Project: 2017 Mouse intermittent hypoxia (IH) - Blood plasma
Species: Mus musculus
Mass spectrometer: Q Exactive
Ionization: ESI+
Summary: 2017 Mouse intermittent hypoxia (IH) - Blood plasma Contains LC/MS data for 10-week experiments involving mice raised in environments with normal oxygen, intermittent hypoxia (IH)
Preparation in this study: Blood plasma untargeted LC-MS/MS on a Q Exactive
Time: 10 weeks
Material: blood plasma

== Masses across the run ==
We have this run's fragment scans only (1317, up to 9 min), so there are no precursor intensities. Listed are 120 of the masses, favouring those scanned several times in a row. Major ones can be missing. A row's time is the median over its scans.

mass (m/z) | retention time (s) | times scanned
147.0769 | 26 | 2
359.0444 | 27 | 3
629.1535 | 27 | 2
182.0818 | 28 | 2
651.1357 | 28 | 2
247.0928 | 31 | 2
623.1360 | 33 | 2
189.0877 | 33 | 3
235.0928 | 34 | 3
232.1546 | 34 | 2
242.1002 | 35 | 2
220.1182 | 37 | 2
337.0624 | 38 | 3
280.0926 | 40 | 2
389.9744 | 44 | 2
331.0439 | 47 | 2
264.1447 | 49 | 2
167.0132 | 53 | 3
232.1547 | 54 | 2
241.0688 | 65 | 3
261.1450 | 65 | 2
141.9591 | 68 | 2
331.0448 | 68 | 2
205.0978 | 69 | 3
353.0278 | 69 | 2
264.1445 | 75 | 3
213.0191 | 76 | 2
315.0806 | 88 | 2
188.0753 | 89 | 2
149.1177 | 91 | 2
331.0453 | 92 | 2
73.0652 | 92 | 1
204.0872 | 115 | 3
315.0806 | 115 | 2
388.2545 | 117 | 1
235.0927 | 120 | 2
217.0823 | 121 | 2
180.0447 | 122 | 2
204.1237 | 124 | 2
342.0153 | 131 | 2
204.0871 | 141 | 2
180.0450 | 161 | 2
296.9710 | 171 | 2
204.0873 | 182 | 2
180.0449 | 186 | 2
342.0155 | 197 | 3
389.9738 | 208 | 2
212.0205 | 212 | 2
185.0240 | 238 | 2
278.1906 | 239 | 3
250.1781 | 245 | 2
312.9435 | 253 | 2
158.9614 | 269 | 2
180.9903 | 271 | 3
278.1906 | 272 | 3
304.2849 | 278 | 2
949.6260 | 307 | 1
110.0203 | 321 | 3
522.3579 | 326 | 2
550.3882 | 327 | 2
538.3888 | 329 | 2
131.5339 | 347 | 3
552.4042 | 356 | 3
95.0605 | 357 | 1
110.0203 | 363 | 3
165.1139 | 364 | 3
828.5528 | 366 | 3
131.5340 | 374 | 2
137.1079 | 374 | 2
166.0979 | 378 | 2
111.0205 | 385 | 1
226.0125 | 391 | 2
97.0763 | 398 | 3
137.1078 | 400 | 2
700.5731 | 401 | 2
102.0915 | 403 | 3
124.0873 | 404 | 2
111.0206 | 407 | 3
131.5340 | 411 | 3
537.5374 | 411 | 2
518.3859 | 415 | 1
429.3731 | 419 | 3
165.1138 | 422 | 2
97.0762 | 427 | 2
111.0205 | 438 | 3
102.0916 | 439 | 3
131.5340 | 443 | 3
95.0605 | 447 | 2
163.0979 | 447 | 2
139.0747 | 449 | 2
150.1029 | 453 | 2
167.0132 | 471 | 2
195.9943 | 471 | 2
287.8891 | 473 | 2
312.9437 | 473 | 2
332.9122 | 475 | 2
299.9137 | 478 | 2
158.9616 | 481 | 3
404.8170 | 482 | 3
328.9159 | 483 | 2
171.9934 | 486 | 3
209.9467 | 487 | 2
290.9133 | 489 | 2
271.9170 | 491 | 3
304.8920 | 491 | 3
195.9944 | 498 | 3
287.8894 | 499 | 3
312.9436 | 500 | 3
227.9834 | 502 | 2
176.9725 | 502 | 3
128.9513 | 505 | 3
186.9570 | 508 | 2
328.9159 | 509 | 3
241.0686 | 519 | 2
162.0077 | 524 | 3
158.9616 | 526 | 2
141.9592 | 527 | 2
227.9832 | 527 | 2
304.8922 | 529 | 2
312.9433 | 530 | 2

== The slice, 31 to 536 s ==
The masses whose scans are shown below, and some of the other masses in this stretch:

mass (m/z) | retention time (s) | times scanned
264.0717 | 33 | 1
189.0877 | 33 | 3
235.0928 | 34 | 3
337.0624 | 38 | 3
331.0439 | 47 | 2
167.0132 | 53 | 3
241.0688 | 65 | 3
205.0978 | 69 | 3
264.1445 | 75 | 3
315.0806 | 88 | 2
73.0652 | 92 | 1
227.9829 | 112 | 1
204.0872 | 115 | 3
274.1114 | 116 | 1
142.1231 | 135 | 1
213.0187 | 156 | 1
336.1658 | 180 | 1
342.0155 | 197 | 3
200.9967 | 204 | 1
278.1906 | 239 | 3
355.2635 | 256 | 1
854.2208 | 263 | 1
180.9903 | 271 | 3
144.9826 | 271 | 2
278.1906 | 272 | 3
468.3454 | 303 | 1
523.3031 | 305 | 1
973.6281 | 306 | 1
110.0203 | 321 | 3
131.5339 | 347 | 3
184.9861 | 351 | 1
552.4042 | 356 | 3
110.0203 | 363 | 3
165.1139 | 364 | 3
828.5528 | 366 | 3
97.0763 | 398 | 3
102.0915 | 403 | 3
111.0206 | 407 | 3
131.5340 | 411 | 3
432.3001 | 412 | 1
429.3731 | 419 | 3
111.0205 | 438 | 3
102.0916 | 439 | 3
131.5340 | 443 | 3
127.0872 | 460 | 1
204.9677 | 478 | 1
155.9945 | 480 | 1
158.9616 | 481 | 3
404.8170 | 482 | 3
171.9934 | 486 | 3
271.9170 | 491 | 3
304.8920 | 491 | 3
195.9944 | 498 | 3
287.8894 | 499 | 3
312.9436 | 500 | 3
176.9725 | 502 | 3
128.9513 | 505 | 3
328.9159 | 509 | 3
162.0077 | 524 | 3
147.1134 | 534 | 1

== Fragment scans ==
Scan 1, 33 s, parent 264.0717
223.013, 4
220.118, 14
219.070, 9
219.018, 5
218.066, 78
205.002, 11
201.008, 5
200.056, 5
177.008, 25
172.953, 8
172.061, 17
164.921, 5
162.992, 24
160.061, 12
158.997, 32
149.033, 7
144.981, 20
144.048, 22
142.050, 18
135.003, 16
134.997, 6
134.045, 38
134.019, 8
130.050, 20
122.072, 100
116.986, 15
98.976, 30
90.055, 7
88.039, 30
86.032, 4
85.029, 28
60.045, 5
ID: The ion is C9H14NO8+.

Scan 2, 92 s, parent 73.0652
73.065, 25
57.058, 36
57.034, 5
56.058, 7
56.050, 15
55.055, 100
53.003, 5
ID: C4H9O+; most likely C4H8O as [M+H]+. No structure assigned. Estimated probability 0.97. Likely class: Organooxygen compounds.
Candidates for C4H8O [M+H]+, with the chance of each: 2-methylpropanal, CC(C)C=O: 0.39 | Butanone, CCC(C)=O: 0.11 | something else: 0.50
Fragment ions: 55.055 = C4H7+ loss of H2O | 57.034 = C3H5O+ loss of CH4 | 73.065 = precursor

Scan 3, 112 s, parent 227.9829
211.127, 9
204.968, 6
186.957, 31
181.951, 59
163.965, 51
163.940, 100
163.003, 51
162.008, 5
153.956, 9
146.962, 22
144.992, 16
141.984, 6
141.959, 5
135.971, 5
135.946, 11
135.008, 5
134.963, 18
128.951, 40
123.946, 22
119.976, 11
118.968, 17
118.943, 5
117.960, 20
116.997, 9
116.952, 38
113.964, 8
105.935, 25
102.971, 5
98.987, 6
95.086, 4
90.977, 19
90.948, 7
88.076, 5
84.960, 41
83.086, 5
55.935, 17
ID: Reads as inorganic or metal-containing ion. Estimated probability 0.80.

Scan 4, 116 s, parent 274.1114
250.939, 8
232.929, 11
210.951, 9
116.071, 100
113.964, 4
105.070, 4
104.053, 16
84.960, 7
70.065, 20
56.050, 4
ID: Tentative composition C12H20NO4S+. This scan alone may not settle the call. Estimated probability 0.71.
Fragment ions: 56.050 = C3H6N+ | 70.065 = C4H8N+ | 104.053 = C4H10NS+ loss of C8H10O4 | 105.070 = C8H9+ loss of C4H11NO4S | 113.964 = C3NO2S+ loss of C9H20O2 | 116.071 = C5H10NO2+ loss of C7H10O2S

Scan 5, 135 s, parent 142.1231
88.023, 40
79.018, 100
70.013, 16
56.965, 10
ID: Tentative composition C8H16NO+. This spectrum alone may not be enough to confirm it. Much of the strong signal is not assigned to this ion.

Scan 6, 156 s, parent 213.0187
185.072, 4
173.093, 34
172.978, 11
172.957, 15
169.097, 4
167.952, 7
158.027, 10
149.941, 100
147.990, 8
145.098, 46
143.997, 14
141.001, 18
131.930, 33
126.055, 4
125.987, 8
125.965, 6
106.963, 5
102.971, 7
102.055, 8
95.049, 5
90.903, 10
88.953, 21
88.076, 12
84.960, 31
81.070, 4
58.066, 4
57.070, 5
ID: Reads as inorganic or metal-containing ion. Estimated probability 0.80.

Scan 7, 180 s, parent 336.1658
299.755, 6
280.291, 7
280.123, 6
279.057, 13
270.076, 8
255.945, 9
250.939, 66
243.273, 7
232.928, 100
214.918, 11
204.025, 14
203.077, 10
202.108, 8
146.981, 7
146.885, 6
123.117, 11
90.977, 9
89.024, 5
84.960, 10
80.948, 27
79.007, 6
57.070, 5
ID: By mass alone: 123.117 C9H15+, 89.024 C3H5O3+, 57.070 C4H9+.

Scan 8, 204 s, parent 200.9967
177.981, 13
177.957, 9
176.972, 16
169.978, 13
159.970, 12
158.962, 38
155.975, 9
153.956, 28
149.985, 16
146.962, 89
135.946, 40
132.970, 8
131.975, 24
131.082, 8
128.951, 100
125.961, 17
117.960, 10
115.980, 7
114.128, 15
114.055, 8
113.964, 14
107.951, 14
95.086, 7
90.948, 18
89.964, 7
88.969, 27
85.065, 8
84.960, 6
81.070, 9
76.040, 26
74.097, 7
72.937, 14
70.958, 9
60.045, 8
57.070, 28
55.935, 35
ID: Reads as inorganic or metal-containing ion. Estimated probability 0.80.

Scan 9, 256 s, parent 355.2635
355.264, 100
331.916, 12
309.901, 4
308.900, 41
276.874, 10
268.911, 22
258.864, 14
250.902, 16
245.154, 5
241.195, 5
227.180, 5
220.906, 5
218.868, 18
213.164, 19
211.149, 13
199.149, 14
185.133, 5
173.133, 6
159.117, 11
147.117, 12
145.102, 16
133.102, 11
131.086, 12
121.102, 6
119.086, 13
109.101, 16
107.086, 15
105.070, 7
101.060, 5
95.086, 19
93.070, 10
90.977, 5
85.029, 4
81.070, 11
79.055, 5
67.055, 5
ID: The ion is C24H35O2+. Estimated probability 0.99. Likely class: Steroids and steroid derivatives.
Fragment ions: 67.055 = C5H7+ | 79.055 = C6H7+ | 81.070 = C6H9+ | 85.029 = C4H5O2+ | 93.070 = C7H9+ | 95.086 = C7H11+ | 101.060 = C5H9O2+ | 105.070 = C8H9+ | 107.086 = C8H11+ | 109.101 = C8H13+ | 119.086 = C9H11+ | 121.102 = C9H13+ | 131.086 = C10H11+ | 133.102 = C10H13+ | 145.102 = C11H13+ | 147.117 = C11H15+ | 159.117 = C12H15+ loss of C12H20O2 | 173.133 = C13H17+ loss of C11H18O2 | 185.133 = C14H17+ loss of C10H18O2 | 199.149 = C15H19+ loss of C9H16O2 | 211.149 = C16H19+ loss of C8H16O2 | 213.164 = C16H21+ loss of C8H14O2 | 227.180 = C17H23+ loss of C7H12O2 | 241.195 = C18H25+ loss of C6H10O2 | 245.154 = C16H21O2+ loss of C8H14 | 355.264 = precursor

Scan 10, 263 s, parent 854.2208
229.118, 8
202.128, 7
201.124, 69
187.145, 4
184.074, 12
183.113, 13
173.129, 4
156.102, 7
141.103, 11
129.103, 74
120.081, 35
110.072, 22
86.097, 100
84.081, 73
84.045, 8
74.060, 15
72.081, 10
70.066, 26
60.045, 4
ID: By mass alone: 156.102 C8H14NO2+, 141.103 C7H13N2O+, 129.103 C6H13N2O+, 120.081 C8H10N+, 110.072 C5H8N3+, 86.097 C5H12N+, 84.081 C5H10N+, 84.045 C4H6NO+, 74.060 C3H8NO+, 72.081 C4H10N+, 70.066 C4H8N+. Often a marker: 120.081 (phenylalanine immonium), 110.072 (histidine immonium), 84.081 (lysine or pipecolate immonium); isomers are possible.

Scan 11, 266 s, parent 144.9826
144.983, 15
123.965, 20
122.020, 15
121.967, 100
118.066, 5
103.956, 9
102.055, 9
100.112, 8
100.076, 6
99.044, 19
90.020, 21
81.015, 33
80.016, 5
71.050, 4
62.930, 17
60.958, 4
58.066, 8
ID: Unknown.

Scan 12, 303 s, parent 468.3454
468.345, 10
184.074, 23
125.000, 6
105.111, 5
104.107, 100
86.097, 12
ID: Likely the lipid LPC O-15:0 (C23H50NO6P, [M+H]+). Estimated probability 0.83.
Fragment ions: 86.097 = C5H12N+ | 104.107 = C5H14NO+ | 125.000 = C2H6O4P+ | 184.074 = C5H15NO4P+ | 468.345 = precursor

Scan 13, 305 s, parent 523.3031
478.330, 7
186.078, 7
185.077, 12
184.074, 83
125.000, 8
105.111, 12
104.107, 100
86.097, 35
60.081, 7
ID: By mass alone: 104.107 C5H14NO+, 86.097 C5H12N+, 60.081 C3H10N+. Often a marker: 104.107 (choline); isomers are possible.

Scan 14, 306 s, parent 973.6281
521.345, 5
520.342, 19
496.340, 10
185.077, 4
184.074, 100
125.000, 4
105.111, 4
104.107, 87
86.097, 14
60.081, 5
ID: By mass alone: 104.107 C5H14NO+, 86.097 C5H12N+. Often a marker: 104.107 (choline); isomers are possible.

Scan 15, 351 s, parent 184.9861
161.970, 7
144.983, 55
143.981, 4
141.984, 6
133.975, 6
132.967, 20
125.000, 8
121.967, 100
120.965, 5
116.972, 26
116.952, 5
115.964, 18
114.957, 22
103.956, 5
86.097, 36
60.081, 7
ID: Reads as inorganic or metal-containing ion. Estimated probability 0.80.

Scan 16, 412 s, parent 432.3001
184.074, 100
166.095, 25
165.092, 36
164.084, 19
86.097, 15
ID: By mass alone: 165.092 C10H13O2+, 86.097 C5H12N+.

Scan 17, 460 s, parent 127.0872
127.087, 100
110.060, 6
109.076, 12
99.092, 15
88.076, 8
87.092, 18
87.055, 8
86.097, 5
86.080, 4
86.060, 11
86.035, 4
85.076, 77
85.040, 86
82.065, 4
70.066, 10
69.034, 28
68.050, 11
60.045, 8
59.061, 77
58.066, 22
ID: C6H11N2O+; most likely C6H10N2O as [M+H]+. No structure assigned. Estimated probability 0.90.
Candidates for C6H10N2O [M+H]+, with the chance of each: 2,4-dimethyl-4,5-dihydro-1H-pyrimidin-6-one, CC1=NC(C)CC(=O)N1: 0.40 | 2-methyl-1,4,5,6-tetrahydro-1,3-diazepin-7-one, CC1=NCCCC(=O)N1: 0.06 | something else: 0.54
Fragment ions: 58.066 = C3H8N+ loss of C3H3NO | 59.061 = C2H7N2+ loss of C4H4O | 60.045 = C2H6NO+ loss of C4H5N | 68.050 = C4H6N+ loss of C2H5NO | 69.034 = C4H5O+ loss of C2H6N2 | 70.066 = C4H8N+ loss of C2H3NO | 82.065 = C5H8N+ loss of CH3NO | 85.040 = C3H5N2O+ loss of C3H6 | 85.076 = C4H9N2+ loss of C2H2O | 86.060 = C4H8NO+ loss of C2H3N | 87.055 = C3H7N2O+ loss of C3H4 | 88.076 = C4H10NO+ loss of C2HN | 99.092 = C5H11N2+ loss of CO | 109.076 = C6H9N2+ loss of H2O | 110.060 = C6H8NO+ loss of NH3 | 127.087 = precursor

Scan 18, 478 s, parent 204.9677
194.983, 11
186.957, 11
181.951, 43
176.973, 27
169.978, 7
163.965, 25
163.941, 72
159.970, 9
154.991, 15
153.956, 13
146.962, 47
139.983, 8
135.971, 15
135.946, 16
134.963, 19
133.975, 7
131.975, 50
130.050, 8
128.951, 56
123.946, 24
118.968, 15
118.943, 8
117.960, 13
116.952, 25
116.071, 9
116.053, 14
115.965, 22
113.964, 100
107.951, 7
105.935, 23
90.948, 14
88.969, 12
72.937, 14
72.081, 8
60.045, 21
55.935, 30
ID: Reads as inorganic or metal-containing ion. Estimated probability 0.80.

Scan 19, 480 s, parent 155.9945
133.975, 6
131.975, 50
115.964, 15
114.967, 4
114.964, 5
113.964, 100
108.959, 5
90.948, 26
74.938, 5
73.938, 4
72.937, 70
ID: Reads as inorganic or metal-containing ion. Estimated probability 0.80.

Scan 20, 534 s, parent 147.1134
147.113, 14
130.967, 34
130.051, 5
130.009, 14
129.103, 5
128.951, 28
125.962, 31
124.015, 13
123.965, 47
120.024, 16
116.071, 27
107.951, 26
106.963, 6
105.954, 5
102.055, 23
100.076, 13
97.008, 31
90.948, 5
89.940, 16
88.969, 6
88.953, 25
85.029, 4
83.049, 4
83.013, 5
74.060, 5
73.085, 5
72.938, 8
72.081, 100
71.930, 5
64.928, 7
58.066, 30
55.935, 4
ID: The ion is C6H15N2O2+. Much of the strong signal is not assigned to this ion.

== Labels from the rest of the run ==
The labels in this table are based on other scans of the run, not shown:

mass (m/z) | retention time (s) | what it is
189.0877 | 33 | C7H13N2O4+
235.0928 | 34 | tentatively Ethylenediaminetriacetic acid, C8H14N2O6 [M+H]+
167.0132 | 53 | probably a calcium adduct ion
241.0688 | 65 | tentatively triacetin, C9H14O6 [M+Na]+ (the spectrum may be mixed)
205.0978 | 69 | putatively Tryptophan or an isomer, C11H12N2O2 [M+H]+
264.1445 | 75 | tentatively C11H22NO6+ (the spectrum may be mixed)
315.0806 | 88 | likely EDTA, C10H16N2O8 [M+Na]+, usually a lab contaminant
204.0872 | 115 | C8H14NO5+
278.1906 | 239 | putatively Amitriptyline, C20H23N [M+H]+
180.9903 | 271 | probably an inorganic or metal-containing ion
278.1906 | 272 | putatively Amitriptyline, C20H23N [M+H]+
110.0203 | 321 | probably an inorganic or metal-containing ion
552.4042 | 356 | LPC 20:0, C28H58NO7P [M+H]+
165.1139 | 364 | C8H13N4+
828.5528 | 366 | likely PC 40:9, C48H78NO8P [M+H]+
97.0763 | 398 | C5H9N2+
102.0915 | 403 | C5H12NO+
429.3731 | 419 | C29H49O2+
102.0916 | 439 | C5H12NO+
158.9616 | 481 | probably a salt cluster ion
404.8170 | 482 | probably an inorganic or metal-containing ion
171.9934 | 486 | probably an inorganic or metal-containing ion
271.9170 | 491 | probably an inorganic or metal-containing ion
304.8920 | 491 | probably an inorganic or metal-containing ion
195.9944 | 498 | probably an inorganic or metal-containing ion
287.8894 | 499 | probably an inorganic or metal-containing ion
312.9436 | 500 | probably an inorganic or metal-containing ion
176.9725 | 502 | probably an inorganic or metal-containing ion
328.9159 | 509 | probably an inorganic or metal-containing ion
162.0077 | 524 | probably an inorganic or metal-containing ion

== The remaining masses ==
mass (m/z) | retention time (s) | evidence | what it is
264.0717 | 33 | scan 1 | probably C9H14NO8+
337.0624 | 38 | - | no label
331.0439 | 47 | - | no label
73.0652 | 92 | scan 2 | probably C4H8O [M+H]+
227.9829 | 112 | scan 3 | probably an inorganic or metal-containing ion
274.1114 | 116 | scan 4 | tentatively C12H20NO4S+
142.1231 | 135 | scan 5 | tentatively C8H16NO+ (the spectrum may be mixed)
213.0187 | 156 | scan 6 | probably an inorganic or metal-containing ion
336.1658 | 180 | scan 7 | no label
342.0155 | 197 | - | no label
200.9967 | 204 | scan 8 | probably an inorganic or metal-containing ion
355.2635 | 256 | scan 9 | C24H35O2+
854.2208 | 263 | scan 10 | no label
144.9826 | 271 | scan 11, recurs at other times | no label (perhaps background, or a peak's tail)
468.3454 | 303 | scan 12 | likely LPC O-15:0, C23H50NO6P [M+H]+
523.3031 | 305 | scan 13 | no label
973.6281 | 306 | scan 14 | no label
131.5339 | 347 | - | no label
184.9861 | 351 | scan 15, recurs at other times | probably an inorganic or metal-containing ion (perhaps background, or a peak's tail)
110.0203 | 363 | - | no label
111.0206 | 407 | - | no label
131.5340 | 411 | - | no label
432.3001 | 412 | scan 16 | no label
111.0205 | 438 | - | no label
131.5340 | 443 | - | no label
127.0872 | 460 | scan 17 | probably C6H10N2O [M+H]+
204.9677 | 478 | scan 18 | probably an inorganic or metal-containing ion
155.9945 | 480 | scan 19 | probably an inorganic or metal-containing ion
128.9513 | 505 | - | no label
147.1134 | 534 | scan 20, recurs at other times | probably C6H15N2O2+ (the spectrum may be mixed) (perhaps background, or a peak's tail)